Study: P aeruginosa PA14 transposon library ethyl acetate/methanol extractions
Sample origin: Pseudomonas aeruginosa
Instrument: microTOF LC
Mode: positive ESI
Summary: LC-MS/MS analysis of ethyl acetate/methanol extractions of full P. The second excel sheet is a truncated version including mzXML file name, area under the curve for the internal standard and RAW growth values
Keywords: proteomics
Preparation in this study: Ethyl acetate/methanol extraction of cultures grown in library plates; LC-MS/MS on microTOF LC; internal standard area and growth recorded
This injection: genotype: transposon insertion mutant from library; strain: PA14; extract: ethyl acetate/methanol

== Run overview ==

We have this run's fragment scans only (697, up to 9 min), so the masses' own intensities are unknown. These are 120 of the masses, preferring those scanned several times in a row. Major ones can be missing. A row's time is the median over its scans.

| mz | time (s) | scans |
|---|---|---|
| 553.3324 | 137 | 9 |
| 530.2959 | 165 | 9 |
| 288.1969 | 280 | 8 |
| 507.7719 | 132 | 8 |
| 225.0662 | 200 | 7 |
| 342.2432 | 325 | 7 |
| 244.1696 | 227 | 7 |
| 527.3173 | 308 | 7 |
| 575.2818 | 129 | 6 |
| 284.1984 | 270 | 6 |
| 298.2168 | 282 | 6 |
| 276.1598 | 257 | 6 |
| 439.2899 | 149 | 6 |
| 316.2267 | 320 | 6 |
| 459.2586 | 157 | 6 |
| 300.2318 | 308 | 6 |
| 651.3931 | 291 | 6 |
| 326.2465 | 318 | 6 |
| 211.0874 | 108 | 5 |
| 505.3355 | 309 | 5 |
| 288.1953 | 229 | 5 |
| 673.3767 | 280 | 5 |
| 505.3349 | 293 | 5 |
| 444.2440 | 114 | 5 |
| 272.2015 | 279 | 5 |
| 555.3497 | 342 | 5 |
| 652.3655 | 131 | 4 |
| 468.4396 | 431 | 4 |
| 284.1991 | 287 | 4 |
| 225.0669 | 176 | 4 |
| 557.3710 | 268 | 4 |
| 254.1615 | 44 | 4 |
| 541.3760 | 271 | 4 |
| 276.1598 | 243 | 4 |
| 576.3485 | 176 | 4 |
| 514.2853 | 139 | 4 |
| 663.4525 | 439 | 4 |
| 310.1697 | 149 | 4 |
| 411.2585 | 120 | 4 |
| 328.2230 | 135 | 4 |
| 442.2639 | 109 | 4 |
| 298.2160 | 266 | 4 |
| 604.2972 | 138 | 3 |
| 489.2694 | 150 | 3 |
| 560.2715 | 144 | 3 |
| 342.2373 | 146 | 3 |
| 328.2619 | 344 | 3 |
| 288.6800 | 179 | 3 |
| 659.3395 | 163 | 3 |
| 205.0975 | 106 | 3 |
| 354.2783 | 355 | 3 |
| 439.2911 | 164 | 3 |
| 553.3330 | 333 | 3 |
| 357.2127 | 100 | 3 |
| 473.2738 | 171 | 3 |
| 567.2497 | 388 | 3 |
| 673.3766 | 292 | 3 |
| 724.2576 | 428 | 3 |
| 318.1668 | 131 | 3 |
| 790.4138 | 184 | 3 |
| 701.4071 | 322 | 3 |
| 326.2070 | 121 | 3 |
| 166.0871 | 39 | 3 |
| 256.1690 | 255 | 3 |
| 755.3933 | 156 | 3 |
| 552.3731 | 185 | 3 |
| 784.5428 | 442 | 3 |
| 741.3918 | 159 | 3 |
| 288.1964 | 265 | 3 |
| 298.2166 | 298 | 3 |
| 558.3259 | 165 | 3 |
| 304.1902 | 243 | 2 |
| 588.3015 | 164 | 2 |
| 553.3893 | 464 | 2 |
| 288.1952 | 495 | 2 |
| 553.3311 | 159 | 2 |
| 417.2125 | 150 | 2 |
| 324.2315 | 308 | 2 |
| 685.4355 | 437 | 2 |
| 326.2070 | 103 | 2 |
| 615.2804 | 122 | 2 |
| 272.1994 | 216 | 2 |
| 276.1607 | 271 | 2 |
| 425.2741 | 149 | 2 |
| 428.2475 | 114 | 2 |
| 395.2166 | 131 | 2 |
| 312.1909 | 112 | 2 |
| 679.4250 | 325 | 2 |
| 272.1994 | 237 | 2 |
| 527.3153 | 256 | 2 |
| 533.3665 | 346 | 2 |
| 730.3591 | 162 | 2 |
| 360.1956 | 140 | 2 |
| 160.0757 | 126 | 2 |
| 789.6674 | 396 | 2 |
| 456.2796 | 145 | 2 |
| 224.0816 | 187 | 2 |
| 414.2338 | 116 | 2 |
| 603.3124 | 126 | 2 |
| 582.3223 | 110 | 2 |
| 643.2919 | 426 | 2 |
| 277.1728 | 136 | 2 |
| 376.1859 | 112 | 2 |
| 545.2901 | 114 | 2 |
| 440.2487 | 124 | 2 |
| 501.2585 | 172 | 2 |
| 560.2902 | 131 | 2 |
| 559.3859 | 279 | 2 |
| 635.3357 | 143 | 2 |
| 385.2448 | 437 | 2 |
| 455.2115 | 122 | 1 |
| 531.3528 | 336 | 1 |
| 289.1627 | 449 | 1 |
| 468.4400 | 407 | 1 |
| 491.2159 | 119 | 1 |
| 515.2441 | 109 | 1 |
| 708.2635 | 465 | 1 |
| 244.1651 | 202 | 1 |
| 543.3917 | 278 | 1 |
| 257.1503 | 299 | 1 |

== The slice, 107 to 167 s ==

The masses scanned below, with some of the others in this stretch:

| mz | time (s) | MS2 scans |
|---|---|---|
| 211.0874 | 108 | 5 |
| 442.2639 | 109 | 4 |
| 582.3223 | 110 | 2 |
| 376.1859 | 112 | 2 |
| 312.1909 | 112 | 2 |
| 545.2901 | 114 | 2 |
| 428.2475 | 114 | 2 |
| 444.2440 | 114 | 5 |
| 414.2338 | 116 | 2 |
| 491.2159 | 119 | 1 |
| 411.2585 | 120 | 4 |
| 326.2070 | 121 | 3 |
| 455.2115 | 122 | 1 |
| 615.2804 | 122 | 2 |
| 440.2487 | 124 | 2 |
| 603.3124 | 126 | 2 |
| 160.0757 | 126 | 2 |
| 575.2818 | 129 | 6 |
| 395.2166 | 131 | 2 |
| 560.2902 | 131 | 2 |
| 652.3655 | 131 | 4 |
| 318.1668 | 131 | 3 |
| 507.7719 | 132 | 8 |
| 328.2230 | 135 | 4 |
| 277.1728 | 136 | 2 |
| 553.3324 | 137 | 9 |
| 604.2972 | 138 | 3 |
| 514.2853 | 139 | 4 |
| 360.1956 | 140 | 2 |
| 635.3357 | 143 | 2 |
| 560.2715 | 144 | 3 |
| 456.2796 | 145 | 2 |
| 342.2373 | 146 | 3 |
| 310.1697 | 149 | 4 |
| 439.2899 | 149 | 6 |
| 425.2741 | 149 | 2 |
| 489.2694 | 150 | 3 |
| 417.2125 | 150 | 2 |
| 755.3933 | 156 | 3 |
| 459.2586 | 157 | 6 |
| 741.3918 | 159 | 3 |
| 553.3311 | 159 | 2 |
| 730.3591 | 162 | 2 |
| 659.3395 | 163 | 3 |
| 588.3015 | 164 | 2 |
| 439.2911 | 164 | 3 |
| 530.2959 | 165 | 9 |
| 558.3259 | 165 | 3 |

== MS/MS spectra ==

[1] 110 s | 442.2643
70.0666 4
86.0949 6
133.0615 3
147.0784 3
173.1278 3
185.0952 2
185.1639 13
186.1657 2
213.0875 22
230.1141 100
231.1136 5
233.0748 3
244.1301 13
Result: Likely formula C20H35N5O6 ([M+H]+, ion C20H36N5O6+).
Assigned peaks: 244.1301 C10H18N3O4+; 231.1136 C13H15N2O2+; 230.1141 C9H16N3O4+; 213.0875 C9H13N2O4+; 185.1639 C10H21N2O+; 86.0949 C5H12N+
Chance of each structure for C20H35N5O6 [M+H]+: CCC(C)C(N)C(=O)NC(C(=O)N1CCCC1C(=O)NC(CC(N)=O)C(=O)O)C(C)C (in silico) (0.08); CC(C)CC(N)C(=O)NC(C(=O)N1CCCC1C(=O)NC(CC(N)=O)C(=O)O)C(C)C (in silico) (0.04); not listed (0.88)

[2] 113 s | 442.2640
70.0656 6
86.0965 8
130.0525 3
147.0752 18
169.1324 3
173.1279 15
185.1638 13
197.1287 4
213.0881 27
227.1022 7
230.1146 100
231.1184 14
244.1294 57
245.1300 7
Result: Likely formula C20H35N5O6 ([M+H]+, ion C20H36N5O6+).
Assigned peaks: 244.1294 C10H18N3O4+; 230.1146 C9H16N3O4+; 227.1022 C10H15N2O4+; 213.0881 C9H13N2O4+; 197.1287 C10H17N2O2+; 185.1638 C10H21N2O+; 173.1279 C8H17N2O2+; 147.0752 C5H11N2O3+; 86.0965 C5H12N+; 70.0656 C4H8N+
Chance of each structure for C20H35N5O6 [M+H]+: CCC(C)C(N)C(=O)NC(C(=O)N1CCCC1C(=O)NC(CC(N)=O)C(=O)O)C(C)C (in silico) (0.09); CC(C)CC(N)C(=O)NC(C(=O)N1CCCC1C(=O)NC(CC(N)=O)C(=O)O)C(C)C (in silico) (0.06); not listed (0.85)

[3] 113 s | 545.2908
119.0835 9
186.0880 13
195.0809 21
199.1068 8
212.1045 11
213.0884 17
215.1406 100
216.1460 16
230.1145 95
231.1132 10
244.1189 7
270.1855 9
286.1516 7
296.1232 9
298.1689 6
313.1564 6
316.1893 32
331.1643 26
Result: Likely formula C23H40N6O9 ([M+H]+, ion C23H41N6O9+). Class: Carboxylic acids and derivatives.
Assigned peaks: 331.1643 C13H23N4O6+; 270.1855 C18H24NO+; 231.1132 C13H15N2O2+; 230.1145 C9H16N3O4+; 199.1068 C9H15N2O3+; 195.0809 C14H11O+; 186.0880 C7H12N3O3+
Chance of each structure for C23H40N6O9 [M+H]+: CC(C)C(NC(=O)C1CCCN1C(=O)C(NC(=O)C(CCC(N)=O)NC(=O)C(N)C(C)O)C(C)O)C(=O)O (in silico) (0.22); not listed (0.78)

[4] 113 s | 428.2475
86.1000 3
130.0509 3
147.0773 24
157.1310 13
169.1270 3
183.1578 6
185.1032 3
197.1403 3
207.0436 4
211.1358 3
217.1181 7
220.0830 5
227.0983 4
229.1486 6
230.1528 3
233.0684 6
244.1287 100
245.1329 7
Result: Likely formula C19H33N5O6 ([M+H]+, ion C19H34N5O6+). Class: Polypeptides.
Assigned peaks: 244.1287 C10H18N3O4+; 227.0983 C5H15N4O6+; 217.1181 C9H17N2O4+; 147.0773 C5H11N2O3+
Chance of each structure for C19H33N5O6 [M+H]+: CCC(C)C(NC(=O)C(C)N)C(=O)N1CCCC1C(=O)NC(CCC(N)=O)C(=O)O (in silico) (0.14); CC(C)CC(NC(=O)C(C)N)C(=O)N1CCCC1C(=O)NC(CCC(N)=O)C(=O)O (in silico) (0.09); not listed (0.77)

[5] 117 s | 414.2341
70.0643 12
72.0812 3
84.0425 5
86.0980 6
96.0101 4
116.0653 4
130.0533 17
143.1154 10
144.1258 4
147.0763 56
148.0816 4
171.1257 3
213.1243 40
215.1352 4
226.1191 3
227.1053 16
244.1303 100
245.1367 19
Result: Likely formula C18H31N5O6 ([M+H]+, ion C18H32N5O6+). Class: Polypeptides.
Assigned peaks: 245.1367 C12H21O5+; 213.1243 C10H17N2O3+; 147.0763 C5H11N2O3+; 86.0980 C5H12N+; 70.0643 C4H8N+
Chance of each structure for C18H31N5O6 [M+H]+: CCC(C)C(NC(=O)CN)C(=O)N1CCCC1C(=O)NC(CCC(N)=O)C(=O)O (in silico) (0.12); CC(C)CC(NC(=O)CN)C(=O)N1CCCC1C(=O)NC(CCC(N)=O)C(=O)O (in silico) (0.08); not listed (0.80)

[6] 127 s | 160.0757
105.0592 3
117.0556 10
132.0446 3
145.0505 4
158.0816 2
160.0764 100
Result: Likely formula C10H9NO ([M+H]+, ion C10H10NO+).
Assigned peaks: 160.0764 precursor; 132.0446 C8H6NO+ (loss of C2H4)
Chance of each structure for C10H9NO [M+H]+: 6-methoxyquinoline, COc1ccc2ncccc2c1 (0.41); 5-ethenoxy-1H-cyclopenta[b]pyridine, C=COc1ccc2[nH]cccc1-2 (0.05); 1-(7H-indol-2-yl)ethanone, CC(=O)C1=CC2=CC=CCC2=N1 (0.05); not listed (0.49)

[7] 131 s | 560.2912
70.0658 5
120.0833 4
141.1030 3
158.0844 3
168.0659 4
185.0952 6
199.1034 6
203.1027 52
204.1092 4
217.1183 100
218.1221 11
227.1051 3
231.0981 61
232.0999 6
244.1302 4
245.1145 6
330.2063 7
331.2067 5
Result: Likely formula C24H41N5O10 ([M+H]+, ion C24H42N5O10+). Class: Polypeptides.
Assigned peaks: 330.2063 C20H28NO3+; 231.0981 C9H15N2O5+; 217.1183 C9H17N2O4+; 203.1027 C8H15N2O4+; 199.1034 C4H15N4O5+; 185.0952 C13H13O+; 70.0658 C4H8N+
Chance of each structure for C24H41N5O10 [M+H]+: CCC(C)C(NC(=O)C(CCC(=O)O)NC(=O)C(N)C(C)O)C(=O)N1CCCC1C(=O)NC(C(=O)O)C(C)O (in silico) (0.10); CC(C)CC(NC(=O)C(CCC(=O)O)NC(=O)C(N)C(C)O)C(=O)N1CCCC1C(=O)NC(C(=O)O)C(C)O (in silico) (0.05); not listed (0.85)

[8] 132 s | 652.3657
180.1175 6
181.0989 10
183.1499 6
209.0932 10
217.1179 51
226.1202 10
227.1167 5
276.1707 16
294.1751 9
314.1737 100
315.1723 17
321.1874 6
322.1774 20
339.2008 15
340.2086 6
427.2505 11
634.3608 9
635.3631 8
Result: Likely formula C30H49N7O9 ([M+H]+, ion C30H50N7O9+). Class: Polypeptides.
Assigned peaks: 634.3608 C30H48N7O8+ (loss of H2O); 294.1751 C10H24N5O5+; 276.1707 C15H22N3O2+; 227.1167 C14H15N2O+; 209.0932 C10H13N2O3+; 183.1499 C10H19N2O+; 181.0989 C9H13N2O2+
Chance of each structure for C30H49N7O9 [M+H]+: CC(C)CC(NC(=O)C1CCCN1C(=O)C(N)CCC(N)=O)C(=O)N1CCCC1C(=O)N1CCCC1C(=O)NC(C(=O)O)C(C)O (in silico) (0.08); CCC(C)C(NC(=O)C1CCCN1C(=O)C(N)CCC(N)=O)C(=O)N1CCCC1C(=O)N1CCCC1C(=O)NC(C(=O)O)C(C)O (in silico) (0.04); not listed (0.88)

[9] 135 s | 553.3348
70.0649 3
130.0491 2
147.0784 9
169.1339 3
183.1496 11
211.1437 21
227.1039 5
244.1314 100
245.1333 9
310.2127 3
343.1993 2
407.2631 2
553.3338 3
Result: The ion is C26H45N6O7+.
Assigned peaks: 553.3338 precursor; 211.1437 C11H19N2O2+; 183.1496 C10H19N2O+

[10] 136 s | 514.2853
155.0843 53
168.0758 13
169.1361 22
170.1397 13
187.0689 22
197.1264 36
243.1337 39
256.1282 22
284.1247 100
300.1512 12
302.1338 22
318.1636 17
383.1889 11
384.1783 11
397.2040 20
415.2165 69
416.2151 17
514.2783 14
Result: Likely formula C23H39N5O8 ([M+H]+, ion C23H40N5O8+).
Assigned peaks: 415.2165 C18H31N4O7+ (loss of C5H9NO); 397.2040 C18H29N4O6+; 383.1889 C17H27N4O6+; 300.1512 C8H22N5O7+; 284.1247 C12H18N3O5+; 256.1282 C11H18N3O4+; 243.1337 C11H19N2O4+; 170.1397 C7H16N5+; 168.0758 C7H10N3O2+; 155.0843 C12H11+

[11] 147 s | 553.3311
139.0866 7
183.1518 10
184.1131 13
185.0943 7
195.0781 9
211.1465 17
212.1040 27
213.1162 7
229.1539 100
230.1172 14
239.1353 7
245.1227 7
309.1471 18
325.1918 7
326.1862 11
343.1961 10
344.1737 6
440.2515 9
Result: Likely formula C26H44N6O7 ([M+H]+, ion C26H45N6O7+). Class: Peptidomimetics.
Assigned peaks: 309.1471 C15H21N2O5+; 239.1353 C7H19N4O5+; 230.1172 C14H16NO2+; 229.1539 C11H21N2O3+; 212.1040 C9H14N3O3+; 184.1131 C13H14N+; 139.0866 C7H11N2O+

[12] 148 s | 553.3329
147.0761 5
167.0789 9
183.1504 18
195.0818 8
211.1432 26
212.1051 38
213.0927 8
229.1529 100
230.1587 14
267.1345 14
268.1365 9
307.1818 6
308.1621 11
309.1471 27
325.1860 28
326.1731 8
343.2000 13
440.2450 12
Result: Likely formula C26H44N6O7 ([M+H]+, ion C26H45N6O7+).
Assigned peaks: 440.2450 C20H34N5O6+; 326.1731 C15H24N3O5+; 309.1471 C15H21N2O5+; 308.1621 C15H22N3O4+; 268.1365 C10H22NO7+; 229.1529 C11H21N2O3+; 211.1432 C11H19N2O2+; 183.1504 C10H19N2O+; 147.0761 C5H11N2O3+

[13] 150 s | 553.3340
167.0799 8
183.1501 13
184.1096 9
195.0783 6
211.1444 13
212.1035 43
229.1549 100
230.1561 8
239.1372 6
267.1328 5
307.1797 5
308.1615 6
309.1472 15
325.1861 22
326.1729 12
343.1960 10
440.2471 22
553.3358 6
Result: Likely formula C26H44N6O7 ([M+H]+, ion C26H45N6O7+).
Assigned peaks: 553.3358 precursor; 440.2471 C20H34N5O6+; 326.1729 C15H24N3O5+; 309.1472 C15H21N2O5+; 308.1615 C15H22N3O4+; 307.1797 C15H23N4O3+; 229.1549 C11H21N2O3+; 212.1035 C9H14N3O3+; 211.1444 C11H19N2O2+; 183.1501 C10H19N2O+

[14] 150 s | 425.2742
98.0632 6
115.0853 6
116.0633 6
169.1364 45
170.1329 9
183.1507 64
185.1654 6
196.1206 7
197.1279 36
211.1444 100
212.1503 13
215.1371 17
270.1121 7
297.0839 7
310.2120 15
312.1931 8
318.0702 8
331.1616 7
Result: Likely formula C21H36N4O5 ([M+H]+, ion C21H37N4O5+).
Assigned peaks: 310.2120 C16H28N3O3+; 215.1371 C10H19N2O3+; 211.1444 C11H19N2O2+; 197.1279 C10H17N2O2+; 185.1654 C10H21N2O+; 183.1507 C10H19N2O+; 115.0853 C5H11N2O+
Chance of each structure for C21H36N4O5 [M+H]+: CC(C)CC(N)C(=O)N1CCCC1C(=O)NC(C(=O)N1CCCC1C(=O)O)C(C)C (in silico) (0.14); CCC(C)C(N)C(=O)N1CCCC1C(=O)NC(C(=O)N1CCCC1C(=O)O)C(C)C (in silico) (0.04); not listed (0.82)

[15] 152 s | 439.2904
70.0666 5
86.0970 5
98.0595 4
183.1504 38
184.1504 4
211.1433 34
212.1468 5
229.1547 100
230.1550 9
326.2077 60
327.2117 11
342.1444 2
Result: Likely formula C22H38N4O5 ([M+H]+, ion C22H39N4O5+). Class: Polypeptides.
Assigned peaks: 230.1550 C15H20NO+; 229.1547 C11H21N2O3+; 211.1433 C11H19N2O2+; 183.1504 C10H19N2O+; 98.0595 C5H8NO+; 86.0970 C5H12N+; 70.0666 C4H8N+
Chance of each structure for C22H38N4O5 [M+H]+: CC(C)CC(N)C(=O)N1CCCC1C(=O)N1CCCC1C(=O)NC(CC(C)C)C(=O)O (0.13); CCC(C)C(N)C(=O)N1CCCC1C(=O)N1CCCC1C(=O)NC(CC(C)C)C(=O)O (in silico) (0.06); CCC(C)C(N)C(=O)N1CCCC1C(=O)N1CCCC1C(=O)NC(C(=O)O)C(C)CC (in silico) (0.05); CCC(C)C(NC(=O)C1CCCN1C(=O)C1CCCN1C(=O)C(N)CC(C)C)C(=O)O (in silico) (0.04); not listed (0.72)

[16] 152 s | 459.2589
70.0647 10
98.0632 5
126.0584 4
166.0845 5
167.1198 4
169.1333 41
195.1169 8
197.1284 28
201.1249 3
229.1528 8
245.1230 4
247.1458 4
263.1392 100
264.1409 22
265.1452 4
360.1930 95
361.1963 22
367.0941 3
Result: Likely formula C24H34N4O5 ([M+H]+, ion C24H35N4O5+). Class: Polypeptides.
Assigned peaks: 360.1930 C19H26N3O4+ (loss of C5H9NO); 263.1392 C14H19N2O3+; 229.1528 C11H21N2O3+; 197.1284 C10H17N2O2+; 195.1169 C15H15+; 169.1333 C9H17N2O+; 70.0647 C4H8N+
Chance of each structure for C24H34N4O5 [M+H]+: CC(C)C(N)C(=O)N1CCCC1C(=O)N1CCCC1C(=O)NC(Cc1ccccc1)C(=O)O (in silico) (0.23); not listed (0.77)

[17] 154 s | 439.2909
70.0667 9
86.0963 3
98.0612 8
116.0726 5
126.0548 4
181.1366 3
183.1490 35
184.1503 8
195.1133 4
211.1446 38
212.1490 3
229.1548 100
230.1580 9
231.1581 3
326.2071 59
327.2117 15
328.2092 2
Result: Likely formula C22H38N4O5 ([M+H]+, ion C22H39N4O5+). Class: Polypeptides.
Assigned peaks: 326.2071 C16H28N3O4+; 229.1548 C11H21N2O3+; 211.1446 C11H19N2O2+; 195.1133 C10H15N2O2+; 183.1490 C10H19N2O+; 126.0548 C6H8NO2+; 98.0612 C5H8NO+; 70.0667 C4H8N+
Chance of each structure for C22H38N4O5 [M+H]+: CC(C)CC(N)C(=O)N1CCCC1C(=O)N1CCCC1C(=O)NC(CC(C)C)C(=O)O (0.13); CCC(C)C(N)C(=O)N1CCCC1C(=O)N1CCCC1C(=O)NC(CC(C)C)C(=O)O (in silico) (0.06); CCC(C)C(N)C(=O)N1CCCC1C(=O)N1CCCC1C(=O)NC(C(=O)O)C(C)CC (in silico) (0.05); CCC(C)C(NC(=O)C1CCCN1C(=O)C1CCCN1C(=O)C(N)CC(C)C)C(=O)O (in silico) (0.04); not listed (0.72)

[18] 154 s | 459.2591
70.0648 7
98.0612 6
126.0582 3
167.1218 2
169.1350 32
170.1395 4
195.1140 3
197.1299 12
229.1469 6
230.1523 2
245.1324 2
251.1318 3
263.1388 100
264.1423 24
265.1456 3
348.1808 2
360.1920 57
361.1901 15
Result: Likely formula C24H34N4O5 ([M+H]+, ion C24H35N4O5+). Class: Polypeptides.
Assigned peaks: 360.1920 C19H26N3O4+ (loss of C5H9NO); 263.1388 C14H19N2O3+; 229.1469 C13H17N4+; 197.1299 C10H17N2O2+; 169.1350 C9H17N2O+; 98.0612 C5H8NO+; 70.0648 C4H8N+
Chance of each structure for C24H34N4O5 [M+H]+: CC(C)C(N)C(=O)N1CCCC1C(=O)N1CCCC1C(=O)NC(Cc1ccccc1)C(=O)O (in silico) (0.23); not listed (0.77)

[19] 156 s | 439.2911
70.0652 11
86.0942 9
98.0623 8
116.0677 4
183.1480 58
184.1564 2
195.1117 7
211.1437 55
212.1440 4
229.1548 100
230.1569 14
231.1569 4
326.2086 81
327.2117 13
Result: Likely formula C22H38N4O5 ([M+H]+, ion C22H39N4O5+). Class: Polypeptides.
Assigned peaks: 229.1548 C11H21N2O3+; 211.1437 C11H19N2O2+; 195.1117 C10H15N2O2+; 183.1480 C10H19N2O+; 70.0652 C4H8N+
Chance of each structure for C22H38N4O5 [M+H]+: CC(C)CC(N)C(=O)N1CCCC1C(=O)N1CCCC1C(=O)NC(CC(C)C)C(=O)O (0.09); CCC(C)C(N)C(=O)N1CCCC1C(=O)N1CCCC1C(=O)NC(CC(C)C)C(=O)O (in silico) (0.07); CCC(C)C(NC(=O)C1CCCN1C(=O)C1CCCN1C(=O)C(N)CC(C)C)C(=O)O (in silico) (0.04); CCC(C)C(N)C(=O)N1CCCC1C(=O)N1CCCC1C(=O)NC(C(=O)O)C(C)CC (in silico) (0.04); not listed (0.76)

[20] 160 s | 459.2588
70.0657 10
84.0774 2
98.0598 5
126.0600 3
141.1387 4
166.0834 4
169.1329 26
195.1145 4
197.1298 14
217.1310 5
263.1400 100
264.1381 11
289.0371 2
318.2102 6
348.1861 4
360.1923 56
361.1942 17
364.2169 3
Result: Likely formula C24H34N4O5 ([M+H]+, ion C24H35N4O5+). Class: Polypeptides.
Assigned peaks: 360.1923 C19H26N3O4+ (loss of C5H9NO); 264.1381 C18H18NO+; 197.1298 C10H17N2O2+; 169.1329 C9H17N2O+; 98.0598 C5H8NO+; 70.0657 C4H8N+
Chance of each structure for C24H34N4O5 [M+H]+: CC(C)C(N)C(=O)N1CCCC1C(=O)N1CCCC1C(=O)NC(Cc1ccccc1)C(=O)O (in silico) (0.23); not listed (0.77)

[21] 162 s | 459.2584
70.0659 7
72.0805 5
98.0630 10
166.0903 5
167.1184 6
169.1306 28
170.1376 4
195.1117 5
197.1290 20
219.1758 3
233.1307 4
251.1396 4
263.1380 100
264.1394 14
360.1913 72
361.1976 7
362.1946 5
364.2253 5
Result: Likely formula C24H34N4O5 ([M+H]+, ion C24H35N4O5+). Class: Polypeptides.
Assigned peaks: 364.2253 C19H30N3O4+ (loss of C5H5NO); 360.1913 C19H26N3O4+ (loss of C5H9NO); 197.1290 C10H17N2O2+; 195.1117 C10H15N2O2+; 167.1184 C9H15N2O+; 72.0805 C4H10N+; 70.0659 C4H8N+
Chance of each structure for C24H34N4O5 [M+H]+: CC(C)C(N)C(=O)N1CCCC1C(=O)N1CCCC1C(=O)NC(Cc1ccccc1)C(=O)O (in silico) (0.23); not listed (0.77)

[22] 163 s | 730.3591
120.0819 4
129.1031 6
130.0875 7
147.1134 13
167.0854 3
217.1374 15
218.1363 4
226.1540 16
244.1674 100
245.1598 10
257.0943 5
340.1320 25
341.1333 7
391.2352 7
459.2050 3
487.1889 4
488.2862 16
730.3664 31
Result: Likely formula C35H51N7O8S ([M+H]+, ion C35H52N7O8S+). Class: Polypeptides.
Assigned peaks: 730.3664 precursor; 226.1540 C11H20N3O2+; 217.1374 C10H21N2OS+; 147.1134 C6H15N2O2+; 130.0875 C6H12NO2+; 129.1031 C6H13N2O+
Chance of each structure for C35H51N7O8S [M+H]+: CSCCC(NC(=O)C1CCC(=O)N1)C(=O)N1CCCC1C(=O)NC(Cc1ccccc1)C(=O)N1CCCC1C(=O)NC(CCCCN)C(=O)O (in silico) (0.22); not listed (0.78)

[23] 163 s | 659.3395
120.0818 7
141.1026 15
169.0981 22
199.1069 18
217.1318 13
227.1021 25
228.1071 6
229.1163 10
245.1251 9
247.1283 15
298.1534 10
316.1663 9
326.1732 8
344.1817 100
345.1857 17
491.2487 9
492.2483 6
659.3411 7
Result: Likely formula C32H46N6O9 ([M+H]+, ion C32H47N6O9+). Class: Carboxylic acids and derivatives.
Assigned peaks: 659.3411 precursor; 245.1251 C9H17N4O4+; 199.1069 C9H15N2O3+; 169.0981 C8H13N2O2+; 141.1026 C7H13N2O+; 120.0818 C8H10N+
Chance of each structure for C32H46N6O9 [M+H]+: CC(N)C(=O)N1CCCC1C(=O)NC(Cc1ccccc1)C(=O)N1CCCC1C(=O)NC(CCC(=O)O)C(=O)NC(C(=O)O)C(C)C (in silico) (0.22); not listed (0.78)

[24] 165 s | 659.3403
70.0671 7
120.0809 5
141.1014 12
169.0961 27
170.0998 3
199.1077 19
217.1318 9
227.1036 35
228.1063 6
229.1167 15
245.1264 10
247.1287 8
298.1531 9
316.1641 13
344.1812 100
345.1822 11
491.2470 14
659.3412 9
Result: Likely formula C32H46N6O9 ([M+H]+, ion C32H47N6O9+). Class: Carboxylic acids and derivatives.
Assigned peaks: 659.3412 precursor; 199.1077 C9H15N2O3+; 169.0961 C8H13N2O2+; 141.1014 C7H13N2O+; 120.0809 C8H10N+
Chance of each structure for C32H46N6O9 [M+H]+: CC(N)C(=O)N1CCCC1C(=O)NC(Cc1ccccc1)C(=O)N1CCCC1C(=O)NC(CCC(=O)O)C(=O)NC(C(=O)O)C(C)C (in silico) (0.22); not listed (0.78)

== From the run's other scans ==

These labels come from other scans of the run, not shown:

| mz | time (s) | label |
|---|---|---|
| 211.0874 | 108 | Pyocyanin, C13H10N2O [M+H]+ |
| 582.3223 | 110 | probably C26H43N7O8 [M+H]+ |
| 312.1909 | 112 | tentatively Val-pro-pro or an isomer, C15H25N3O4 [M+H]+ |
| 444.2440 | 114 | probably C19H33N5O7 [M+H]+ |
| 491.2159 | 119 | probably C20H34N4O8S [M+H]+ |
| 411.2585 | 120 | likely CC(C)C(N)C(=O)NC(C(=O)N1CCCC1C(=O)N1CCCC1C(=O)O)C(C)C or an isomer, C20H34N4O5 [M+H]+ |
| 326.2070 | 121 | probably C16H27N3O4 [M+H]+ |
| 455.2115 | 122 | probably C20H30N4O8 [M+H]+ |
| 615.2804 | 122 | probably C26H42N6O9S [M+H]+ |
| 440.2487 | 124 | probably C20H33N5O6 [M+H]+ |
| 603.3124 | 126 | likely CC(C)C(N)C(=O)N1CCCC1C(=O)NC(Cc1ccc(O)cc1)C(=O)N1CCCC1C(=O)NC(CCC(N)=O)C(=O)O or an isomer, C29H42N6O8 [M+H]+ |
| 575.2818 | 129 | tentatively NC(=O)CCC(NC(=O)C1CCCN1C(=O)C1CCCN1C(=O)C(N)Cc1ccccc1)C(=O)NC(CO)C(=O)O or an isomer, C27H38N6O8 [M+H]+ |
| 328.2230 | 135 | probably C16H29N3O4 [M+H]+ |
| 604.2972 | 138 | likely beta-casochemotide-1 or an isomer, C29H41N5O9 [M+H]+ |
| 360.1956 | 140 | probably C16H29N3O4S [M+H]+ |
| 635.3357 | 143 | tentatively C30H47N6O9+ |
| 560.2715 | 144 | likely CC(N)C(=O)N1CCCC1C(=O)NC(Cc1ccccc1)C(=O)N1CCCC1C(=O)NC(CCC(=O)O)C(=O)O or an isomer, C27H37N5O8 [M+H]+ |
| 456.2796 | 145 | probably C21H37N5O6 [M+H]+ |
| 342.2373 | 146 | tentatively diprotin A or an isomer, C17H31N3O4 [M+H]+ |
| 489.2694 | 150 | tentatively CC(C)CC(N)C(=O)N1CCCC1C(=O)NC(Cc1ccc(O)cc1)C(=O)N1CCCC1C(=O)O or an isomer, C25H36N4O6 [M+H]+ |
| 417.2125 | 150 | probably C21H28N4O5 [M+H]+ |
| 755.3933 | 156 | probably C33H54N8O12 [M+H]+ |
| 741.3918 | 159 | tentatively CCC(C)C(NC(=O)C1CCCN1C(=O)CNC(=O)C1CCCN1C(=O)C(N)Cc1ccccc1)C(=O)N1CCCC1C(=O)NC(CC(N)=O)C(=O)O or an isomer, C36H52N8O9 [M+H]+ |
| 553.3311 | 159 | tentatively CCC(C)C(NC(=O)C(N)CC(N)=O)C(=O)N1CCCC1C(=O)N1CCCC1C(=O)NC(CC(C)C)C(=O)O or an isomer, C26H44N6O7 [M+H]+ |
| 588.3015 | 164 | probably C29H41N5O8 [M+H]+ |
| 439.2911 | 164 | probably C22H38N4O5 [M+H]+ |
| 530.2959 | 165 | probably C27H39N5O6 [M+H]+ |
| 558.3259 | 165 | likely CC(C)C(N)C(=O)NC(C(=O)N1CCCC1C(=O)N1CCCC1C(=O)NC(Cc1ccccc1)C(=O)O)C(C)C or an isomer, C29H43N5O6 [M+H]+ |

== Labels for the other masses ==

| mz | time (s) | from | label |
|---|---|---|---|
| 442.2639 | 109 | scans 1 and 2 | probably C20H35N5O6 [M+H]+ |
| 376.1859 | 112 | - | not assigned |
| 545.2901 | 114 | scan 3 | probably C23H40N6O9 [M+H]+ |
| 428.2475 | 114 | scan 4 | probably C19H33N5O6 [M+H]+ |
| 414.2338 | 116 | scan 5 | probably C18H31N5O6 [M+H]+ |
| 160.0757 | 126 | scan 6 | probably C10H9NO [M+H]+ |
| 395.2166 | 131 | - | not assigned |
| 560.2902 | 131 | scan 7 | probably C24H41N5O10 [M+H]+ |
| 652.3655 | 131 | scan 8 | probably C30H49N7O9 [M+H]+ |
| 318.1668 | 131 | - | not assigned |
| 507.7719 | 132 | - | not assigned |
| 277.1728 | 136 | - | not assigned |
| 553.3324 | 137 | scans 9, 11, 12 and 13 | probably C26H44N6O7 [M+H]+ |
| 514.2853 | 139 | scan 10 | probably C23H39N5O8 [M+H]+ |
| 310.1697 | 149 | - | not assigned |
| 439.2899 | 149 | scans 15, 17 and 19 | probably C22H38N4O5 [M+H]+ |
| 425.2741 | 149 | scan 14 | probably C21H36N4O5 [M+H]+ |
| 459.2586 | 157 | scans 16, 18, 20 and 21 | probably C24H34N4O5 [M+H]+ |
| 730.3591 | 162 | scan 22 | probably C35H51N7O8S [M+H]+ |
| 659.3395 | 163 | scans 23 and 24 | probably C32H46N6O9 [M+H]+ |